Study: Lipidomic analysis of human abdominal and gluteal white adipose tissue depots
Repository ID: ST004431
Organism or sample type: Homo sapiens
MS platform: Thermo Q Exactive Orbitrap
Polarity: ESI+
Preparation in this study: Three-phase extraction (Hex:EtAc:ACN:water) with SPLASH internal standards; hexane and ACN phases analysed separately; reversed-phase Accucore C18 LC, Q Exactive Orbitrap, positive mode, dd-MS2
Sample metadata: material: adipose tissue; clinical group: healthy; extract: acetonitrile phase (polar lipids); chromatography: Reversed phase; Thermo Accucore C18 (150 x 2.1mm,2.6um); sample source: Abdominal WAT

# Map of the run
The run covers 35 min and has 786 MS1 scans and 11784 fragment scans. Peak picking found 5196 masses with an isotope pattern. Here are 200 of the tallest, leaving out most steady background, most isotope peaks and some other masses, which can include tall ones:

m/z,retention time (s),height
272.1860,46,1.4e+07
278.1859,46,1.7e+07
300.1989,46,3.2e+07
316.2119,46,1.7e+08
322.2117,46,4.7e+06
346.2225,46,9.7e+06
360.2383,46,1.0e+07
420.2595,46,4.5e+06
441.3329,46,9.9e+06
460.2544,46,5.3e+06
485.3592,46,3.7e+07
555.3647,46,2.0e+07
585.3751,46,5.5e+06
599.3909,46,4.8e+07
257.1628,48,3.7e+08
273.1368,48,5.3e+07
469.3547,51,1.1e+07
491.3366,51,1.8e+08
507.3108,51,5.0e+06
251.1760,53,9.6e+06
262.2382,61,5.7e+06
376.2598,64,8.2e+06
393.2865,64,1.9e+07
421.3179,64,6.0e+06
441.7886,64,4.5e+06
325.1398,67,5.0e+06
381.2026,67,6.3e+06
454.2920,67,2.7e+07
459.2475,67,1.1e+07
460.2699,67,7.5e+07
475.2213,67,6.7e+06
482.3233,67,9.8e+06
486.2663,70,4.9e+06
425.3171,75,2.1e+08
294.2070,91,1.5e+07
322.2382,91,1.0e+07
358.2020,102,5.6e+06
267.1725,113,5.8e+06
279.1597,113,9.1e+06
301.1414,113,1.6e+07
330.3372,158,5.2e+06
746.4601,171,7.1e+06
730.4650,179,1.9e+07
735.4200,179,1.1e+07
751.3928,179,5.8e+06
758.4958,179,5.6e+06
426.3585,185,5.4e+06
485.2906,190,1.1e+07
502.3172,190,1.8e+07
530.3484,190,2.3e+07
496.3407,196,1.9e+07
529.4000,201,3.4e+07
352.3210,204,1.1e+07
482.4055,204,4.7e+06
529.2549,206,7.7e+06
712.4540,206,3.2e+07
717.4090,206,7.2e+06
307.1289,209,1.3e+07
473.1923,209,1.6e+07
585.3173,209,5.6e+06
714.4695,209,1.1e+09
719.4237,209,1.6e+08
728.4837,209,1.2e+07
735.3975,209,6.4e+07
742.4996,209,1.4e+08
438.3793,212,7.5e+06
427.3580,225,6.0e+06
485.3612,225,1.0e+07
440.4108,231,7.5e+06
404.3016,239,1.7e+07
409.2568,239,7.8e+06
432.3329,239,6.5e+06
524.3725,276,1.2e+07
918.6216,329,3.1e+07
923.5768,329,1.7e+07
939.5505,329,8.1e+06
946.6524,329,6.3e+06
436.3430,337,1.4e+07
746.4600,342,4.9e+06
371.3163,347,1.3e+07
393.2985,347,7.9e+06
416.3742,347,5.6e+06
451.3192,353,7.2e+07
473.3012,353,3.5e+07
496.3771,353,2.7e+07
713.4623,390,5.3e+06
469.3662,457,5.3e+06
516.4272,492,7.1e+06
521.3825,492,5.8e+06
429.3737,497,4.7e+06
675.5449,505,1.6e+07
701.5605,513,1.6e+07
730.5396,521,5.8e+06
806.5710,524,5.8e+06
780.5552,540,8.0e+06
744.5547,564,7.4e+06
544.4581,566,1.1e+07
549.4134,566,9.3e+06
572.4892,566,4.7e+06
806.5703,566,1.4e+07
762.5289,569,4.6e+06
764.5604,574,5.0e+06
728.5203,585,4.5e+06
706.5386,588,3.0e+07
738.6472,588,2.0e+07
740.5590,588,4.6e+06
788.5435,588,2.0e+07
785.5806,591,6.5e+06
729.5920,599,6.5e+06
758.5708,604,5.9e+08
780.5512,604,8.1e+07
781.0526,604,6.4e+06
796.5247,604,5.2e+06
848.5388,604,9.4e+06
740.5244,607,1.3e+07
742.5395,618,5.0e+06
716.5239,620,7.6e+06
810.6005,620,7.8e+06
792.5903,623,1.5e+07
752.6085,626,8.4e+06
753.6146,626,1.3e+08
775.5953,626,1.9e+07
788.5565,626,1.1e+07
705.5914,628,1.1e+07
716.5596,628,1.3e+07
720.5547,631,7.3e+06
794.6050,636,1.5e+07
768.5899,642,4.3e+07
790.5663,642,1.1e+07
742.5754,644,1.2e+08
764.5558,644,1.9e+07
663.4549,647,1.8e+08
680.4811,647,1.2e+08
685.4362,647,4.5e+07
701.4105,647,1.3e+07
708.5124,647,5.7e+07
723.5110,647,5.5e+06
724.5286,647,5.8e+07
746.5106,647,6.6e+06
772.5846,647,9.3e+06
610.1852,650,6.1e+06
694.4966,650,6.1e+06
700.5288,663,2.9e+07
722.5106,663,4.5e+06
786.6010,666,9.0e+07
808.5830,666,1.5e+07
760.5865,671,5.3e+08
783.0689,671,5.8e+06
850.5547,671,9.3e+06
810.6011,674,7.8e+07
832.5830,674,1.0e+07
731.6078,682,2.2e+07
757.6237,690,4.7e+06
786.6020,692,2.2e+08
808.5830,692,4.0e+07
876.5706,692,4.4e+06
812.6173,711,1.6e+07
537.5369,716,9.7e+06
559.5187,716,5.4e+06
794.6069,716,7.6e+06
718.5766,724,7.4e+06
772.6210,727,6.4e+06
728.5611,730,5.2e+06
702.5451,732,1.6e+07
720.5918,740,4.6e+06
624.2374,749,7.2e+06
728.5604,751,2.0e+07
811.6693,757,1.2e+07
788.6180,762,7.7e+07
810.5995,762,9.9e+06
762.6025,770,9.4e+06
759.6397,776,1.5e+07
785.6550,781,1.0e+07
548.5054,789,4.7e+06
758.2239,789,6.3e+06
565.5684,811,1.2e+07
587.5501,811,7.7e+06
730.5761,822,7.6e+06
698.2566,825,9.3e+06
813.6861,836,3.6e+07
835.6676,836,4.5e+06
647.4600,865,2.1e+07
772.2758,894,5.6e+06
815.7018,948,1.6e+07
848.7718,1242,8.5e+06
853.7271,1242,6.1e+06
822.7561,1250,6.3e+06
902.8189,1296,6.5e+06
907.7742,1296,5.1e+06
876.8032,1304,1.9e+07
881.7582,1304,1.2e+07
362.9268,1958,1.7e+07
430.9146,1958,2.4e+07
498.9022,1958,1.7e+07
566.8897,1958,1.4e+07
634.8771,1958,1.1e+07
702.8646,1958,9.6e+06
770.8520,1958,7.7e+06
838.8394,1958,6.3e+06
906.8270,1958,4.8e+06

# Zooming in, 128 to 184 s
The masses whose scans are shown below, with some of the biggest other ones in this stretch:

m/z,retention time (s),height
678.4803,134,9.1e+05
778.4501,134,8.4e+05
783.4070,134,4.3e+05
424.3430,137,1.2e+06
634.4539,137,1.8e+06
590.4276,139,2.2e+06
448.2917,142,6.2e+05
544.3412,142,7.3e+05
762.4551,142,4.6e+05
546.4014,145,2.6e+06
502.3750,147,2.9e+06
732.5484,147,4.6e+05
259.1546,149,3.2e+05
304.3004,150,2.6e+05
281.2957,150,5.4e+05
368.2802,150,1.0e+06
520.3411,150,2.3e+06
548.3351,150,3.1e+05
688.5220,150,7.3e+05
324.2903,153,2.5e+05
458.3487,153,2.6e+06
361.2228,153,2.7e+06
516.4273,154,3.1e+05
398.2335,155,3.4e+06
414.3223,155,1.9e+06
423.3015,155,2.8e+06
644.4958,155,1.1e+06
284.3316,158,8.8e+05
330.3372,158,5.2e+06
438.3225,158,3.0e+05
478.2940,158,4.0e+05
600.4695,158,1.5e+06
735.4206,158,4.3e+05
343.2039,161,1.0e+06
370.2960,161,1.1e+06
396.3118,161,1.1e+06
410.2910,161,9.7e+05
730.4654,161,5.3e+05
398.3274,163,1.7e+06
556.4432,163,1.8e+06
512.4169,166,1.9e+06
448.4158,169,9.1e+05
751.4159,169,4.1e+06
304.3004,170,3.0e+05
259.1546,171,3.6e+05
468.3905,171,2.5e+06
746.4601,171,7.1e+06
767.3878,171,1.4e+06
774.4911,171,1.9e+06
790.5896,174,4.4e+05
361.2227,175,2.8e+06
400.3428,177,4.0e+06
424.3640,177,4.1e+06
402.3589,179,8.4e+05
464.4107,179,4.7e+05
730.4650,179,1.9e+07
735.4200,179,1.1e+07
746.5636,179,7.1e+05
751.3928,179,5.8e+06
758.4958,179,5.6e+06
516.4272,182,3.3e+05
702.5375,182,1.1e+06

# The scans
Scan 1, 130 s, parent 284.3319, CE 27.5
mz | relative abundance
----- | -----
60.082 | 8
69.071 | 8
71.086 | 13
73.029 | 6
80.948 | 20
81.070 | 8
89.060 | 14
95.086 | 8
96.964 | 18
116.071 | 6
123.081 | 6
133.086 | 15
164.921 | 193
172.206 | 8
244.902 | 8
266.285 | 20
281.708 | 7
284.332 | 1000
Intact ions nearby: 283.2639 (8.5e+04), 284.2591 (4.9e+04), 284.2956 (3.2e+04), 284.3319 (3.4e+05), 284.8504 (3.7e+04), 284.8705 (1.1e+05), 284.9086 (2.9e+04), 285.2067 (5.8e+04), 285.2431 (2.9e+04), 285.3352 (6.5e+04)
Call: Best ion formula, uncertain: C19H42N+. This spectrum alone may not be enough to confirm it.

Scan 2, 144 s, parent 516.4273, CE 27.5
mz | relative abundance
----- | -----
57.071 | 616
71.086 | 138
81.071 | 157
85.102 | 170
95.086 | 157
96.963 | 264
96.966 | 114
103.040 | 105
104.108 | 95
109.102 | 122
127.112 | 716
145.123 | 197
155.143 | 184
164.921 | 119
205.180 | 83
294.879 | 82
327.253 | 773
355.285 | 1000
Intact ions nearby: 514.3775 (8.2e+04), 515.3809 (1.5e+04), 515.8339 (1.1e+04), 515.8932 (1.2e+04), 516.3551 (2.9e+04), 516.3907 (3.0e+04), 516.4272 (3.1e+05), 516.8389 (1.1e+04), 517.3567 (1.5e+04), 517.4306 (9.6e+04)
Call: C29H58NO6+; most likely C29H54O6 as [M+NH4]+. No structure assigned. Class: Glycerolipids.
Peaks:
- 355.285: C21H39O4+ (loss of C8H19NO2)
- 327.253: C19H35O4+ (loss of C10H23NO2)
- 205.180: C11H25O3+
- 155.143: C10H19O+
- 145.123: C8H17O2+
- 127.112: C8H15O+
- 109.102: C8H13+
- 103.040: C4H7O3+
- 95.086: C7H11+
- 85.102: C6H13+
- 81.071: C6H9+
- 71.086: C5H11+
- 57.071: C4H9+

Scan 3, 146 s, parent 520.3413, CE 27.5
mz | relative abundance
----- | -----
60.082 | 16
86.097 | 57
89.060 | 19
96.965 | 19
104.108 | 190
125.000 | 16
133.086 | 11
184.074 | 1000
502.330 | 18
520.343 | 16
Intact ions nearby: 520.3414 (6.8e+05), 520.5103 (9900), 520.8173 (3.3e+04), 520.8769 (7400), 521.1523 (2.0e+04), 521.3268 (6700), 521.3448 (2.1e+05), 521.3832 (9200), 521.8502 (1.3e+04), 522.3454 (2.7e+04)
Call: LPC 18:2, C26H50NO7P, [M+H]+; lysophosphatidylcholine by its class-specific fragments. Double-bond position and branching are not determined.
Peaks:
- 520.343: C26H51NO7P+ precursor
- 184.074: C5H15NO4P+
- 104.108: C5H14NO+
- 86.097: C5H12N+

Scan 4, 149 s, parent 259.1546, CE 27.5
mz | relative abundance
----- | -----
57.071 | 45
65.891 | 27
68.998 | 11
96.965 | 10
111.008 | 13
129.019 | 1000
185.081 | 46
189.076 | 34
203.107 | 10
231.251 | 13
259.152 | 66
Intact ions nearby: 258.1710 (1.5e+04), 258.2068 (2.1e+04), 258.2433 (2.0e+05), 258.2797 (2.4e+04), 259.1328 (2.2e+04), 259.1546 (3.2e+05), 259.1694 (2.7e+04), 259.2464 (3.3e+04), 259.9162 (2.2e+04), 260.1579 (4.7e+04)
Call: C13H23O5+; most likely C13H22O5 as [M+H]+. No structure assigned. Class: Keto acids and derivatives.
Structure candidates for C13H22O5 [M+H]+, most likely first:
- bis(2-methylpropyl) 3-oxopentanedioate, CC(C)COC(=O)CC(=O)CC(=O)OCC(C)C 0.09
- dibutyl 3-oxopentanedioate, CCCCOC(=O)CC(=O)CC(=O)OCCCC 0.08
- dibutyl 2-acetylpropanedioate, CCCCOC(=O)C(C(C)=O)C(=O)OCCCC 0.06
- bis(2-methylpropyl) 2-acetylpropanedioate, CC(=O)C(C(=O)OCC(C)C)C(=O)OCC(C)C 0.05
- other 0.72
Peaks:
- 259.152: C13H23O5+ precursor
- 185.081: C9H13O4+ (loss of C4H10O)
- 129.019: C5H5O4+ (loss of C8H18O)
- 57.071: C4H9+

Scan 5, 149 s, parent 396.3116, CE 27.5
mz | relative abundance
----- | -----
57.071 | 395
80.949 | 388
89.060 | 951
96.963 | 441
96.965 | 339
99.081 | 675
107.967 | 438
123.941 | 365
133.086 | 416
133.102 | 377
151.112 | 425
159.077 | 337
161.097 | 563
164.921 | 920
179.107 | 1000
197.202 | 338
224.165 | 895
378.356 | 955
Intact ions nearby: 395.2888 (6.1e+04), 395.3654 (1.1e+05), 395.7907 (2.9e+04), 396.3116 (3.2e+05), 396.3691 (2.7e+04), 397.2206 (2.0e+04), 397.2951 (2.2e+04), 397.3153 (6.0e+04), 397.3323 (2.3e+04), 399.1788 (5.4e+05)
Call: Composition C23H42NO4+; not identified further. Another ion of the same compound would help confirm this.
Peaks:
- 224.165: C13H22NO2+ (loss of C10H20O2)
- 179.107: C11H15O2+
- 161.097: C11H13O+
- 151.112: C10H15O+
- 133.102: C10H13+
- 99.081: C6H11O+
- 57.071: C4H9+

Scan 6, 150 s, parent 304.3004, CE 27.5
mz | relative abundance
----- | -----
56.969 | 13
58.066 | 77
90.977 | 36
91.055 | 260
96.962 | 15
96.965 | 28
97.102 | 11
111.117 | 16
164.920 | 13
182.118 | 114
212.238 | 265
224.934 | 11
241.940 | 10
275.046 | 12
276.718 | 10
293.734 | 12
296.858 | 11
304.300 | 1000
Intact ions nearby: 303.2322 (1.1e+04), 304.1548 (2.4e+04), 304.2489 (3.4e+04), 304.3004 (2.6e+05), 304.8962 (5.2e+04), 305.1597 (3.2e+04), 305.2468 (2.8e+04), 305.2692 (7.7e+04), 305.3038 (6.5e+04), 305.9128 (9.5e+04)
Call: Benzododecinium, CCCCCCCCCCCC[N+](C)(C)Cc1ccccc1 or a close isomer (C21H38N, [M]+). Class: Benzene and substituted derivatives.
Peaks:
- 304.300: C21H38N+ precursor
- 212.238: C14H30N+ (loss of C7H8)
- 111.117: C8H15+ (loss of C13H23N)
- 97.102: C7H13+
- 91.055: C7H7+
- 58.066: C3H8N+

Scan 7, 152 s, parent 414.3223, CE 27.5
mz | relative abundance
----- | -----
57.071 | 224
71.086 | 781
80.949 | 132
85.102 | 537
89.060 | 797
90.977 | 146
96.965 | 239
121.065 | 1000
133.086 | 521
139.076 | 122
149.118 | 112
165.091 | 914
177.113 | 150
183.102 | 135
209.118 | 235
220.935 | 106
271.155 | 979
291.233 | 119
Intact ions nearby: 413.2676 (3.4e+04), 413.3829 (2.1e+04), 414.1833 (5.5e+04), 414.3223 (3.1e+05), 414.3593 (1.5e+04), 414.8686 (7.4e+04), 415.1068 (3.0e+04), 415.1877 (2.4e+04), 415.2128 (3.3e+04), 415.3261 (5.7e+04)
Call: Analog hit: MG 18:3 | [M+NH4]+ | delta +44.0262 | +C2H4O. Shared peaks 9, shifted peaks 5. Formula C23H40O5, [M+NH4]+. Treat the relationship as a lead only.
Peaks:
- 271.155: C14H23O5+ (loss of C9H21N)
- 209.118: C12H17O3+
- 183.102: C10H15O3+
- 165.091: C10H13O2+
- 139.076: C8H11O2+
- 121.065: C8H9O+
- 85.102: C6H13+
- 71.086: C5H11+
- 57.071: C4H9+

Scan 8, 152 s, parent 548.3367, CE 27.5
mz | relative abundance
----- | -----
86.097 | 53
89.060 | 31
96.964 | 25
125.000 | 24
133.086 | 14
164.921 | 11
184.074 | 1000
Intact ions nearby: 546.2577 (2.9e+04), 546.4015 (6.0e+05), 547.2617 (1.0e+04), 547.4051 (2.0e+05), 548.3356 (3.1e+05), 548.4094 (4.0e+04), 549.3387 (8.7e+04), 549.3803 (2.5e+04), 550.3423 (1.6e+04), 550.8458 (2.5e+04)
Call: Composition C27H51NO8P+; not identified further.
Peaks:
- 184.074: C5H15NO4P+
- 86.097: C5H12N+

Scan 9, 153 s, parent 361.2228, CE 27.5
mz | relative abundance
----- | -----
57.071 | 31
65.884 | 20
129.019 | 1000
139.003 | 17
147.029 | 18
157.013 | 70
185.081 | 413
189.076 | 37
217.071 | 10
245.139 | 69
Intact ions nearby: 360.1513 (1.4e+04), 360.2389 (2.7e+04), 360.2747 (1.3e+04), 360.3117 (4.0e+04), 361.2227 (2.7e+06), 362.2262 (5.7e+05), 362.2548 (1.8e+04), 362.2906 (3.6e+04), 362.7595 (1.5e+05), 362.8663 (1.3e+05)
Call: C18H32O7, seen as [M+H]+. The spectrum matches Tributyl citrate, CCCCOC(=O)CC(O)(CC(=O)OCCCC)C(=O)OCCCC (MSI level 2). Compound class: Organic acids and derivatives / Carboxylic acids and derivatives.
Peaks:
- 185.081: C9H13O4+ (loss of C9H20O3)
- 157.013: C6H5O5+
- 129.019: C5H5O4+
- 57.071: C4H9+

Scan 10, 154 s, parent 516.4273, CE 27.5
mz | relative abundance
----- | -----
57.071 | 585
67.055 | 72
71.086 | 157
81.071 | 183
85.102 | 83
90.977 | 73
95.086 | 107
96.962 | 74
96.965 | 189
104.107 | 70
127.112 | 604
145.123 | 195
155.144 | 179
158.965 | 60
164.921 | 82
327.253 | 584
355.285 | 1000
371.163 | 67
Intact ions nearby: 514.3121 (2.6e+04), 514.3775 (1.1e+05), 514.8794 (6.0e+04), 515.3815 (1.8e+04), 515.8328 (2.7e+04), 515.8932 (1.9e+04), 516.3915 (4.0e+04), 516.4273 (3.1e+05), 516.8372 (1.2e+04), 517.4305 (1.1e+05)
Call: C29H58NO6+; most likely C29H54O6 as [M+NH4]+. No structure assigned. Class: Glycerolipids.
Peaks:
- 355.285: C21H39O4+ (loss of C8H19NO2)
- 327.253: C19H35O4+ (loss of C10H23NO2)
- 155.144: C10H19O+
- 145.123: C8H17O2+
- 127.112: C8H15O+
- 95.086: C7H11+
- 85.102: C6H13+
- 81.071: C6H9+
- 71.086: C5H11+
- 67.055: C5H7+
- 57.071: C4H9+

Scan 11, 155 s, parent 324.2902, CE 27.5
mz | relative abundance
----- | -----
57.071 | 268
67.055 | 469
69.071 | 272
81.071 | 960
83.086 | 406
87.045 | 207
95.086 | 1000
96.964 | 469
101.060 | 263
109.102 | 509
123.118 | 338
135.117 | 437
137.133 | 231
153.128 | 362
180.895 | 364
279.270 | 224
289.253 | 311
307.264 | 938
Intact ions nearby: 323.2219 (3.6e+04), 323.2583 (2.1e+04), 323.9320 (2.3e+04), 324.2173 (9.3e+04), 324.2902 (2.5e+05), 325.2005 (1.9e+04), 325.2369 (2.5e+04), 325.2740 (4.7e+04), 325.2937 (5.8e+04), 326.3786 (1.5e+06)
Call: Composition C20H38NO2+; not identified further.
Peaks:
- 307.264: C20H35O2+ (loss of NH3)
- 289.253: C20H33O+ (loss of H2O + NH3)
- 279.270: C19H35O+ (loss of CH3NO)
- 153.128: C10H17O+ (loss of C10H21NO)
- 137.133: C10H17+ (loss of C10H21NO2)
- 135.117: C10H15+ (loss of C10H23NO2)
- 123.118: C9H15+
- 109.102: C8H13+
- 101.060: C5H9O2+
- 95.086: C7H11+
- 87.045: C4H7O2+
- 83.086: C6H11+
- 81.071: C6H9+
- 69.071: C5H9+
- 67.055: C5H7+
- 57.071: C4H9+

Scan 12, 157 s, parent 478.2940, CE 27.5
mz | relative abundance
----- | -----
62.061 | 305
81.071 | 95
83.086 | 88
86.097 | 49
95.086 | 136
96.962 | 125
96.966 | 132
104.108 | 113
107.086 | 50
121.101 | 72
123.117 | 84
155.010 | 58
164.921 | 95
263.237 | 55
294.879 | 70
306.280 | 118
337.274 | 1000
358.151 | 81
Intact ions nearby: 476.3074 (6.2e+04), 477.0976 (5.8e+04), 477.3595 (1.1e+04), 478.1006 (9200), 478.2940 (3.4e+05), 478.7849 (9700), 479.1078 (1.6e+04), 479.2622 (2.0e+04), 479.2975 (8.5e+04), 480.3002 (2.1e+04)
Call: LPE 18:2, C23H44NO7P, [M+H]+; lysophosphatidylethanolamine by its class-specific fragments. The chain is known only by its carbons and double bonds.
Peaks:
- 337.274: C21H37O3+ (loss of C2H8NO4P)
- 306.280: C20H36NO+ (loss of C3H9O6P)
- 263.237: C18H31O+
- 155.010: C3H8O5P+
- 123.117: C9H15+
- 121.101: C9H13+
- 107.086: C8H11+
- 95.086: C7H11+
- 83.086: C6H11+
- 81.071: C6H9+
- 62.061: C2H8NO+

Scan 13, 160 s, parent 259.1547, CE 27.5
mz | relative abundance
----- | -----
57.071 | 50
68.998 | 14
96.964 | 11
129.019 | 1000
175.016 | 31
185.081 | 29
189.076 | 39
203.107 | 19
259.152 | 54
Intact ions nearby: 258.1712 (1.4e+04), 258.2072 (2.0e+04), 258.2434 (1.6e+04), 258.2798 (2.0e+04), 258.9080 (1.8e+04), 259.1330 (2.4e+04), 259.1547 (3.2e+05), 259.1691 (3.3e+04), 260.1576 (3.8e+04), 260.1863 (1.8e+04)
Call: C13H23O5+; most likely C13H22O5 as [M+H]+. No structure assigned. Class: Keto acids and derivatives.
Structure candidates for C13H22O5 [M+H]+, most likely first:
- bis(2-methylpropyl) 3-oxopentanedioate, CC(C)COC(=O)CC(=O)CC(=O)OCC(C)C 0.09
- dibutyl 3-oxopentanedioate, CCCCOC(=O)CC(=O)CC(=O)OCCCC 0.08
- dibutyl 2-acetylpropanedioate, CCCCOC(=O)C(C(C)=O)C(=O)OCCCC 0.06
- bis(2-methylpropyl) 2-acetylpropanedioate, CC(=O)C(C(=O)OCC(C)C)C(=O)OCC(C)C 0.05
- other 0.72
Peaks:
- 259.152: C13H23O5+ precursor
- 129.019: C5H5O4+ (loss of C8H18O)
- 57.071: C4H9+

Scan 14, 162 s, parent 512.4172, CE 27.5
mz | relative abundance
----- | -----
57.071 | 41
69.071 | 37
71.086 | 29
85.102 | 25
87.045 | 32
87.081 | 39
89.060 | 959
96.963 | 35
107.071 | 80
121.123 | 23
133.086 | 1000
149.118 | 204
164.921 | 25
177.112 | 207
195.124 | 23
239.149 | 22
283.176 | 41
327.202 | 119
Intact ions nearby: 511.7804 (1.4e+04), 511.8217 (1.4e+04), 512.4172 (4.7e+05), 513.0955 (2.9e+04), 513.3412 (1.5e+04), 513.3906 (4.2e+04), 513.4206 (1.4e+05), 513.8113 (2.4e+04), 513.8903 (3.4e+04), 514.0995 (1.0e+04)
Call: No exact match. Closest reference: Polidocanol, CCCCCCCCCCCCOCCOCCOCCOCCOCCOCCOCCOCCOCCO ([M+NH4]+ 600.4681), shifted by -88.0524 (-C4H8O2). 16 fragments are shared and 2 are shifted. Formula C26H54O8, [M+NH4]+. Treat the relationship as a lead only.
Peaks:
- 327.202: C14H31O8+ (loss of C12H27N)
- 283.176: C12H27O7+
- 239.149: C10H23O6+
- 195.124: C8H19O5+
- 177.112: C8H17O4+
- 133.086: C6H13O3+
- 107.071: C4H11O3+
- 89.060: C4H9O2+
- 87.045: C4H7O2+
- 85.102: C6H13+
- 71.086: C5H11+
- 69.071: C5H9+
- 57.071: C4H9+

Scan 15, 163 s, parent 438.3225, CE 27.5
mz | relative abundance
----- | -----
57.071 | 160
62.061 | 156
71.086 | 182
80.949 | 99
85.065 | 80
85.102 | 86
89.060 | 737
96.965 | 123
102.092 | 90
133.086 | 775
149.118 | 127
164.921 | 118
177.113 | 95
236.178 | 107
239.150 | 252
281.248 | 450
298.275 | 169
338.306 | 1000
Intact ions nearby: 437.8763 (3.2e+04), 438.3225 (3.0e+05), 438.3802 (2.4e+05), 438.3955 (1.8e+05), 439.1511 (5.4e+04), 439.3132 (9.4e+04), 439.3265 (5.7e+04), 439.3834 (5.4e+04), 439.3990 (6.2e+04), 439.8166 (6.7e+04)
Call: Best ion formula, uncertain: C25H44NO5+. Another ion of the same compound would help confirm this. The spectrum may be mixed.
Peaks:
- 338.306: C21H40NO2+ (loss of C4H4O3)
- 298.275: C18H36NO2+ (loss of C7H8O3)
- 281.248: C18H33O2+ (loss of C7H11NO3)
- 236.178: C15H24O2+•
- 149.118: C7H17O3+
- 102.092: C5H12NO+
- 85.102: C6H13+
- 85.065: C5H9O+
- 71.086: C5H11+
- 62.061: C2H8NO+
- 57.071: C4H9+

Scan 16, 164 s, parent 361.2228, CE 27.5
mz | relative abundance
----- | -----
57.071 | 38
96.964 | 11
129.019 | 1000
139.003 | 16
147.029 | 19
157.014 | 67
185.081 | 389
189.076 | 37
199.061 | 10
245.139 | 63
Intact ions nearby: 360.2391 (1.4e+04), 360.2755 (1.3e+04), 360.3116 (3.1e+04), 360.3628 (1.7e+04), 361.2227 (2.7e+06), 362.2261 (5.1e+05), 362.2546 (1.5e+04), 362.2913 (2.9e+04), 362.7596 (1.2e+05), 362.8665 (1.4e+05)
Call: Neutral formula C18H32O7 ([M+H]+); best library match Tributyl citrate, SMILES CCCCOC(=O)CC(O)(CC(=O)OCCCC)C(=O)OCCCC. Belongs to Organic acids and derivatives / Carboxylic acids and derivatives.
Peaks:
- 185.081: C9H13O4+ (loss of C9H20O3)
- 157.014: C6H5O5+
- 129.019: C5H5O4+
- 57.071: C4H9+

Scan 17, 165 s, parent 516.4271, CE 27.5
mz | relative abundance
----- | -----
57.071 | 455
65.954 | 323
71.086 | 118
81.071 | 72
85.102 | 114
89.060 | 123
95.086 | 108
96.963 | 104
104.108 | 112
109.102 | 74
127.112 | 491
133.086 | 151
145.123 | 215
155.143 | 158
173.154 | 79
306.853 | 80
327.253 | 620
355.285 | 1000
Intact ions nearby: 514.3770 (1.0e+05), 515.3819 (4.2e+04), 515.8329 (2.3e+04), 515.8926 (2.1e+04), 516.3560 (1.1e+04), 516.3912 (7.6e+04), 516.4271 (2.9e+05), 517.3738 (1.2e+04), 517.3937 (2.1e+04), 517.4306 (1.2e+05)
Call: C29H58NO6+; most likely C29H54O6 as [M+NH4]+. No structure assigned. Class: Glycerolipids.
Peaks:
- 355.285: C21H39O4+ (loss of C8H19NO2)
- 327.253: C19H35O4+ (loss of C10H23NO2)
- 173.154: C10H21O2+
- 155.143: C10H19O+
- 145.123: C8H17O2+
- 127.112: C8H15O+
- 109.102: C8H13+
- 95.086: C7H11+
- 85.102: C6H13+
- 81.071: C6H9+
- 71.086: C5H11+
- 57.071: C4H9+

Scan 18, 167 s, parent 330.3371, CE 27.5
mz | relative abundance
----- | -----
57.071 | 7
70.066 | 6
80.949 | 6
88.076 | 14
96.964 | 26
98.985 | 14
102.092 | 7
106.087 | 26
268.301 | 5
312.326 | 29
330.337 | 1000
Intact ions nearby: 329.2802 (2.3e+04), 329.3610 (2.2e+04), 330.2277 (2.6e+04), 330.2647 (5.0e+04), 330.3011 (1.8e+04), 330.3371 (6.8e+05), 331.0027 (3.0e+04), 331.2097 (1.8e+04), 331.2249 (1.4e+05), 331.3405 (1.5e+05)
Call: Composition C20H44NO2+; not identified further.
Peaks:
- 330.337: C20H44NO2+ precursor
- 312.326: C20H42NO+ (loss of H2O)
- 268.301: C18H38N+ (loss of C2H6O2)
- 57.071: C4H9+

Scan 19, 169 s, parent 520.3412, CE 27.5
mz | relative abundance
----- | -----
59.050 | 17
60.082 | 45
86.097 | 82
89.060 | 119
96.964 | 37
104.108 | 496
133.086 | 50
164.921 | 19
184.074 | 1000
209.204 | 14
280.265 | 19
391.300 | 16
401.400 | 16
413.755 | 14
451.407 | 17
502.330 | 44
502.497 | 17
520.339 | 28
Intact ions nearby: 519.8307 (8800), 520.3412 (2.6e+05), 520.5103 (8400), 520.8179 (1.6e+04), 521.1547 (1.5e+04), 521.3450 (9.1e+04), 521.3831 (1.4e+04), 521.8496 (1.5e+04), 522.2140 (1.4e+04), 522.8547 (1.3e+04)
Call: Level 3: LPC 18:2 | C26H50NO7P | [M+H]+.
Peaks:
- 520.339: C26H51NO7P+ precursor
- 502.330: C26H49NO6P+ (loss of H2O)
- 184.074: C5H15NO4P+
- 104.108: C5H14NO+
- 86.097: C5H12N+
- 60.082: C3H10N+

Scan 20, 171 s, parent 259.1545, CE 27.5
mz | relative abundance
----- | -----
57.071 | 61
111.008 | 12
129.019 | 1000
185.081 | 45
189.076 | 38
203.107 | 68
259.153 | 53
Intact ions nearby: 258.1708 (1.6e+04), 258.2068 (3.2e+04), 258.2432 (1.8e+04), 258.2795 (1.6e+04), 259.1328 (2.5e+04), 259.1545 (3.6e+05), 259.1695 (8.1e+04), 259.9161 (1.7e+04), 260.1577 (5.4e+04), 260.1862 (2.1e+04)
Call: C13H23O5+; most likely C13H22O5 as [M+H]+. No structure assigned. Class: Keto acids and derivatives.
Structure candidates for C13H22O5 [M+H]+, most likely first:
- bis(2-methylpropyl) 3-oxopentanedioate, CC(C)COC(=O)CC(=O)CC(=O)OCC(C)C 0.09
- dibutyl 3-oxopentanedioate, CCCCOC(=O)CC(=O)CC(=O)OCCCC 0.08
- dibutyl 2-acetylpropanedioate, CCCCOC(=O)C(C(C)=O)C(=O)OCCCC 0.06
- bis(2-methylpropyl) 2-acetylpropanedioate, CC(=O)C(C(=O)OCC(C)C)C(=O)OCC(C)C 0.05
- other 0.72
Peaks:
- 259.153: C13H23O5+ precursor
- 185.081: C9H13O4+ (loss of C4H10O)
- 129.019: C5H5O4+ (loss of C8H18O)
- 57.071: C4H9+

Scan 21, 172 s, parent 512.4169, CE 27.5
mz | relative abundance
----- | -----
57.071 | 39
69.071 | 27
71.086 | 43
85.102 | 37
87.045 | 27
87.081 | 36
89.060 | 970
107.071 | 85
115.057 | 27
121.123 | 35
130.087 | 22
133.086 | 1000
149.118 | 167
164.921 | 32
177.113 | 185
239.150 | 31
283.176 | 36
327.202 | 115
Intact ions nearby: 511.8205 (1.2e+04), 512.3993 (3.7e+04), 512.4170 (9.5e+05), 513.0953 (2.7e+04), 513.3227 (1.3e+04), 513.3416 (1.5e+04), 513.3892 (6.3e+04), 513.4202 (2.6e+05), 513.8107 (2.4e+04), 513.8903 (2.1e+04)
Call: C26H58NO8+; most likely C26H54O8 as [M+NH4]+. No structure assigned. Class: Organooxygen compounds.
Structure candidates for C26H54O8 [M+NH4]+, most likely first:
- Dodecylheptaglycol, CCCCCCCCCCCCOCCOCCOCCOCCOCCOCCOCCO 0.17
- CCCCCCCCCCC(C)OCCOCCOCCOCCOCCOCCOCCO (in silico) 0.04
- other 0.79
Peaks:
- 327.202: C14H31O8+ (loss of C12H27N)
- 177.113: C8H17O4+
- 149.118: C7H17O3+
- 133.086: C6H13O3+
- 107.071: C4H11O3+
- 89.060: C4H9O2+
- 71.086: C5H11+

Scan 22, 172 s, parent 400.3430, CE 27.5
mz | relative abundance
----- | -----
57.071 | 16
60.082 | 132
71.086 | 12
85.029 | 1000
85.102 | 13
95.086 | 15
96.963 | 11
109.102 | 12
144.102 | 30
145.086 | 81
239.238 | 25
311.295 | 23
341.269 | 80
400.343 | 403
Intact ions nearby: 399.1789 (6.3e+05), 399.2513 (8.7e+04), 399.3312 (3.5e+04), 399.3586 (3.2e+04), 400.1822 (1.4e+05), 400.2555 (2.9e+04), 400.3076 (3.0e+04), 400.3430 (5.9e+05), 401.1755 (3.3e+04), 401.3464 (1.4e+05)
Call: Composition C23H46NO4+; not identified further. Class: Fatty Acyls.
Peaks:
- 400.343: C23H46NO4+ precursor
- 341.269: C20H37O4+ (loss of C3H9N)
- 145.086: C7H13O3+
- 85.029: C4H5O2+
- 60.082: C3H10N+

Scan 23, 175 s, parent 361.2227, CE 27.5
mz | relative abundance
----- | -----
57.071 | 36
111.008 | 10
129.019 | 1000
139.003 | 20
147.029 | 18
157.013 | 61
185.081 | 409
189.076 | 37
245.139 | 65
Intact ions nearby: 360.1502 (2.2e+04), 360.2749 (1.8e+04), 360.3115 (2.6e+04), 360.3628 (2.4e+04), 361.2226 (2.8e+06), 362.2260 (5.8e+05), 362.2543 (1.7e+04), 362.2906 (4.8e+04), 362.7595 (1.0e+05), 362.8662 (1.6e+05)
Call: [M+H]+ of Tributyl citrate (C18H32O7); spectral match. CCCCOC(=O)CC(O)(CC(=O)OCCCC)C(=O)OCCCC. Class: Carboxylic acids and derivatives.
Peaks:
- 185.081: C9H13O4+ (loss of C9H20O3)
- 157.013: C6H5O5+
- 129.019: C5H5O4+
- 111.008: C5H3O3+
- 57.071: C4H9+

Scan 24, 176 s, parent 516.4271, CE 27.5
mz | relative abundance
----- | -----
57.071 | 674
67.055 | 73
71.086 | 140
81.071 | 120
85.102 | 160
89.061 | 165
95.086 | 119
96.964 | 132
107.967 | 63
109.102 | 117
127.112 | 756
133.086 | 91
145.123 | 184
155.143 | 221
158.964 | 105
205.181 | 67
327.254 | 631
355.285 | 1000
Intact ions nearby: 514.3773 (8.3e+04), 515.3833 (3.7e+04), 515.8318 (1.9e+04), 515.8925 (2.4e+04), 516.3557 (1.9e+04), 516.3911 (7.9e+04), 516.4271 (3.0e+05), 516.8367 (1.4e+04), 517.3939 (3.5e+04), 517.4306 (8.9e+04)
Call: C29H58NO6+; most likely C29H54O6 as [M+NH4]+. No structure assigned. Class: Glycerolipids.
Peaks:
- 355.285: C21H39O4+ (loss of C8H19NO2)
- 327.254: C19H35O4+ (loss of C10H23NO2)
- 205.181: C11H25O3+
- 155.143: C10H19O+
- 145.123: C8H17O2+
- 127.112: C8H15O+
- 109.102: C8H13+
- 95.086: C7H11+
- 85.102: C6H13+
- 81.071: C6H9+
- 71.086: C5H11+
- 67.055: C5H7+
- 57.071: C4H9+

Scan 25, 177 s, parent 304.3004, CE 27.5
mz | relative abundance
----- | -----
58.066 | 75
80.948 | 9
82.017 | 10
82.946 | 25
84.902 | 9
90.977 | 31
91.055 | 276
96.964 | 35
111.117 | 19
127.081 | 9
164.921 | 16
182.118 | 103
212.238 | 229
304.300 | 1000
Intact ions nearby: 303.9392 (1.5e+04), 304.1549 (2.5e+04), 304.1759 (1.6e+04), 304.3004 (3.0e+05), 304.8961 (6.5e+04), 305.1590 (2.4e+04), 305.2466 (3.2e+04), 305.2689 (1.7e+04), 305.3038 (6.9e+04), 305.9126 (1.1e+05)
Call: Benzododecinium, CCCCCCCCCCCC[N+](C)(C)Cc1ccccc1 or a close isomer (C21H38N, [M]+). Class: Benzene and substituted derivatives.
Peaks:
- 304.300: C21H38N+ precursor
- 212.238: C14H30N+ (loss of C7H8)
- 111.117: C8H15+ (loss of C13H23N)
- 91.055: C7H7+
- 58.066: C3H8N+

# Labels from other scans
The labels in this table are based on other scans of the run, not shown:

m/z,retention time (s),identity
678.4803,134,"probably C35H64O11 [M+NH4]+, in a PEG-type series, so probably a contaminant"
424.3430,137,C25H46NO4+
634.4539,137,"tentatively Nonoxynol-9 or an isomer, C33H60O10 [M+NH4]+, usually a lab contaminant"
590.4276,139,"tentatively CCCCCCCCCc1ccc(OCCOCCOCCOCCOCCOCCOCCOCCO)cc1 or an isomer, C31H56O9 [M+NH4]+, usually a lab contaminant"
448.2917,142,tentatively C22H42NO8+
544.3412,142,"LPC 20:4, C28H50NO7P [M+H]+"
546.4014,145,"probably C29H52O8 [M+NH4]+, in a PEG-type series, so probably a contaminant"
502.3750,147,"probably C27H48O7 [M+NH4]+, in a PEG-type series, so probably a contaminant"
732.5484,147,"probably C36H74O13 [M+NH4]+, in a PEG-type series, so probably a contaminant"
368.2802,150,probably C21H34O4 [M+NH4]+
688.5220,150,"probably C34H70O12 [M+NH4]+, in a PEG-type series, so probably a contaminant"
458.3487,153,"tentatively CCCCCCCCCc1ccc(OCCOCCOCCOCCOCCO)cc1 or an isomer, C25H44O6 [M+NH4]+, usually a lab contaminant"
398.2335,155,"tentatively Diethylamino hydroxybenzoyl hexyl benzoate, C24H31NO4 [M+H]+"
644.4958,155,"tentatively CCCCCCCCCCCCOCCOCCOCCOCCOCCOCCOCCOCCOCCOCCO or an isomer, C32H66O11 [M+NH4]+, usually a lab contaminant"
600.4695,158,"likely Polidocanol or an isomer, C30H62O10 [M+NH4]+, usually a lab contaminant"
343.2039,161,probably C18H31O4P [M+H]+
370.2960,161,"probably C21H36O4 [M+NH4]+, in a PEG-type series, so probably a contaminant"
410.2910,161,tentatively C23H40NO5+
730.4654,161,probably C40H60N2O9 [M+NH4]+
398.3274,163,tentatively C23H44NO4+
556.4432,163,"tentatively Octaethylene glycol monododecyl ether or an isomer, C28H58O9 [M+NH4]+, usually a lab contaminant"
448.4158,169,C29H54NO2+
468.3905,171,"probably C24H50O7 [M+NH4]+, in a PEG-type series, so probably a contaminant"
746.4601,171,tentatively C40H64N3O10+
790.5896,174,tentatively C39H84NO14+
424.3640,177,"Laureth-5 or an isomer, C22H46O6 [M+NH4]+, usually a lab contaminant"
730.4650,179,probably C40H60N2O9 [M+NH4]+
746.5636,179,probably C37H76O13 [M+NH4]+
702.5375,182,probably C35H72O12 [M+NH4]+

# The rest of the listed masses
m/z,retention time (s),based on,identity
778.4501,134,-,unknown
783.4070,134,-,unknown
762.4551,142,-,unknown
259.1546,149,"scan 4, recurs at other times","probably C13H22O5 [M+H]+ (perhaps background, or a peak's tail)"
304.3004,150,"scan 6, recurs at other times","Benzododecinium or an isomer, C21H38N [M]+, usually a lab contaminant (perhaps background, or a peak's tail)"
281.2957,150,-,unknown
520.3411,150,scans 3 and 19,"LPC 18:2, C26H50NO7P [M+H]+"
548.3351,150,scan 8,C27H51NO8P+
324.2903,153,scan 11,C20H38NO2+
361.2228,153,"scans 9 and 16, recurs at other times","putatively Tributyl citrate, C18H32O7 [M+H]+, usually a lab contaminant (perhaps background, or a peak's tail)"
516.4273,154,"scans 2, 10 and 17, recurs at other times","probably C29H54O6 [M+NH4]+ (perhaps background, or a peak's tail)"
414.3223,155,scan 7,"probably C23H40O5 [M+NH4]+, in a PEG-type series, so probably a contaminant"
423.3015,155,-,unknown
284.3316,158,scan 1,tentatively C19H42N+
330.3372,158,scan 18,C20H44NO2+
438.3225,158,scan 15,tentatively C25H44NO5+ (the spectrum may be mixed)
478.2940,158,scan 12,"LPE 18:2, C23H44NO7P [M+H]+"
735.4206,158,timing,probably [M+Na]+ of the molecule that gives 730.4654 (C40H60N2O9)
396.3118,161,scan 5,probably C23H42NO4+
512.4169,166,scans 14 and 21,"probably C26H54O8 [M+NH4]+, in a PEG-type series, so probably a contaminant"
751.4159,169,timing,probably [M+Na]+ of the molecule that gives 746.4601 (tentatively C40H60N2O10)
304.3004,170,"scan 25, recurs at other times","Benzododecinium or an isomer, C21H38N [M]+, usually a lab contaminant (perhaps background, or a peak's tail)"
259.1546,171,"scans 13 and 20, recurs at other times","probably C13H22O5 [M+H]+ (perhaps background, or a peak's tail)"
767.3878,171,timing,probably [M+K]+ of the molecule that gives 746.4601 (tentatively C40H60N2O10)
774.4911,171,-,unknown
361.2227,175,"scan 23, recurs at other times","putatively Tributyl citrate, C18H32O7 [M+H]+, usually a lab contaminant (perhaps background, or a peak's tail)"
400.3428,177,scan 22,C23H46NO4+
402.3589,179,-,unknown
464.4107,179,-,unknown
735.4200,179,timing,probably [M+Na]+ of the molecule that gives 730.4650 (C40H60N2O9)
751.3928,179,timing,probably [M+K]+ of the molecule that gives 730.4650 (C40H60N2O9)
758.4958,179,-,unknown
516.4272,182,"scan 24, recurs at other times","probably C29H54O6 [M+NH4]+ (perhaps background, or a peak's tail)"

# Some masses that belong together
- At 161 s, 2 masses probably come from one molecule, C40H60N2O9: 730.4654 [M+NH4]+ and 735.4206 [M+Na]+.
- At 171 s, 3 masses probably come from one molecule, C40H60N2O10: 746.4601 [M+NH4]+, 751.4159 [M+Na]+ and 767.3878 [M+K]+.
- At 179 s, 3 masses probably come from one molecule, C40H60N2O9: 730.4650 [M+NH4]+, 735.4200 [M+Na]+ and 751.3928 [M+K]+.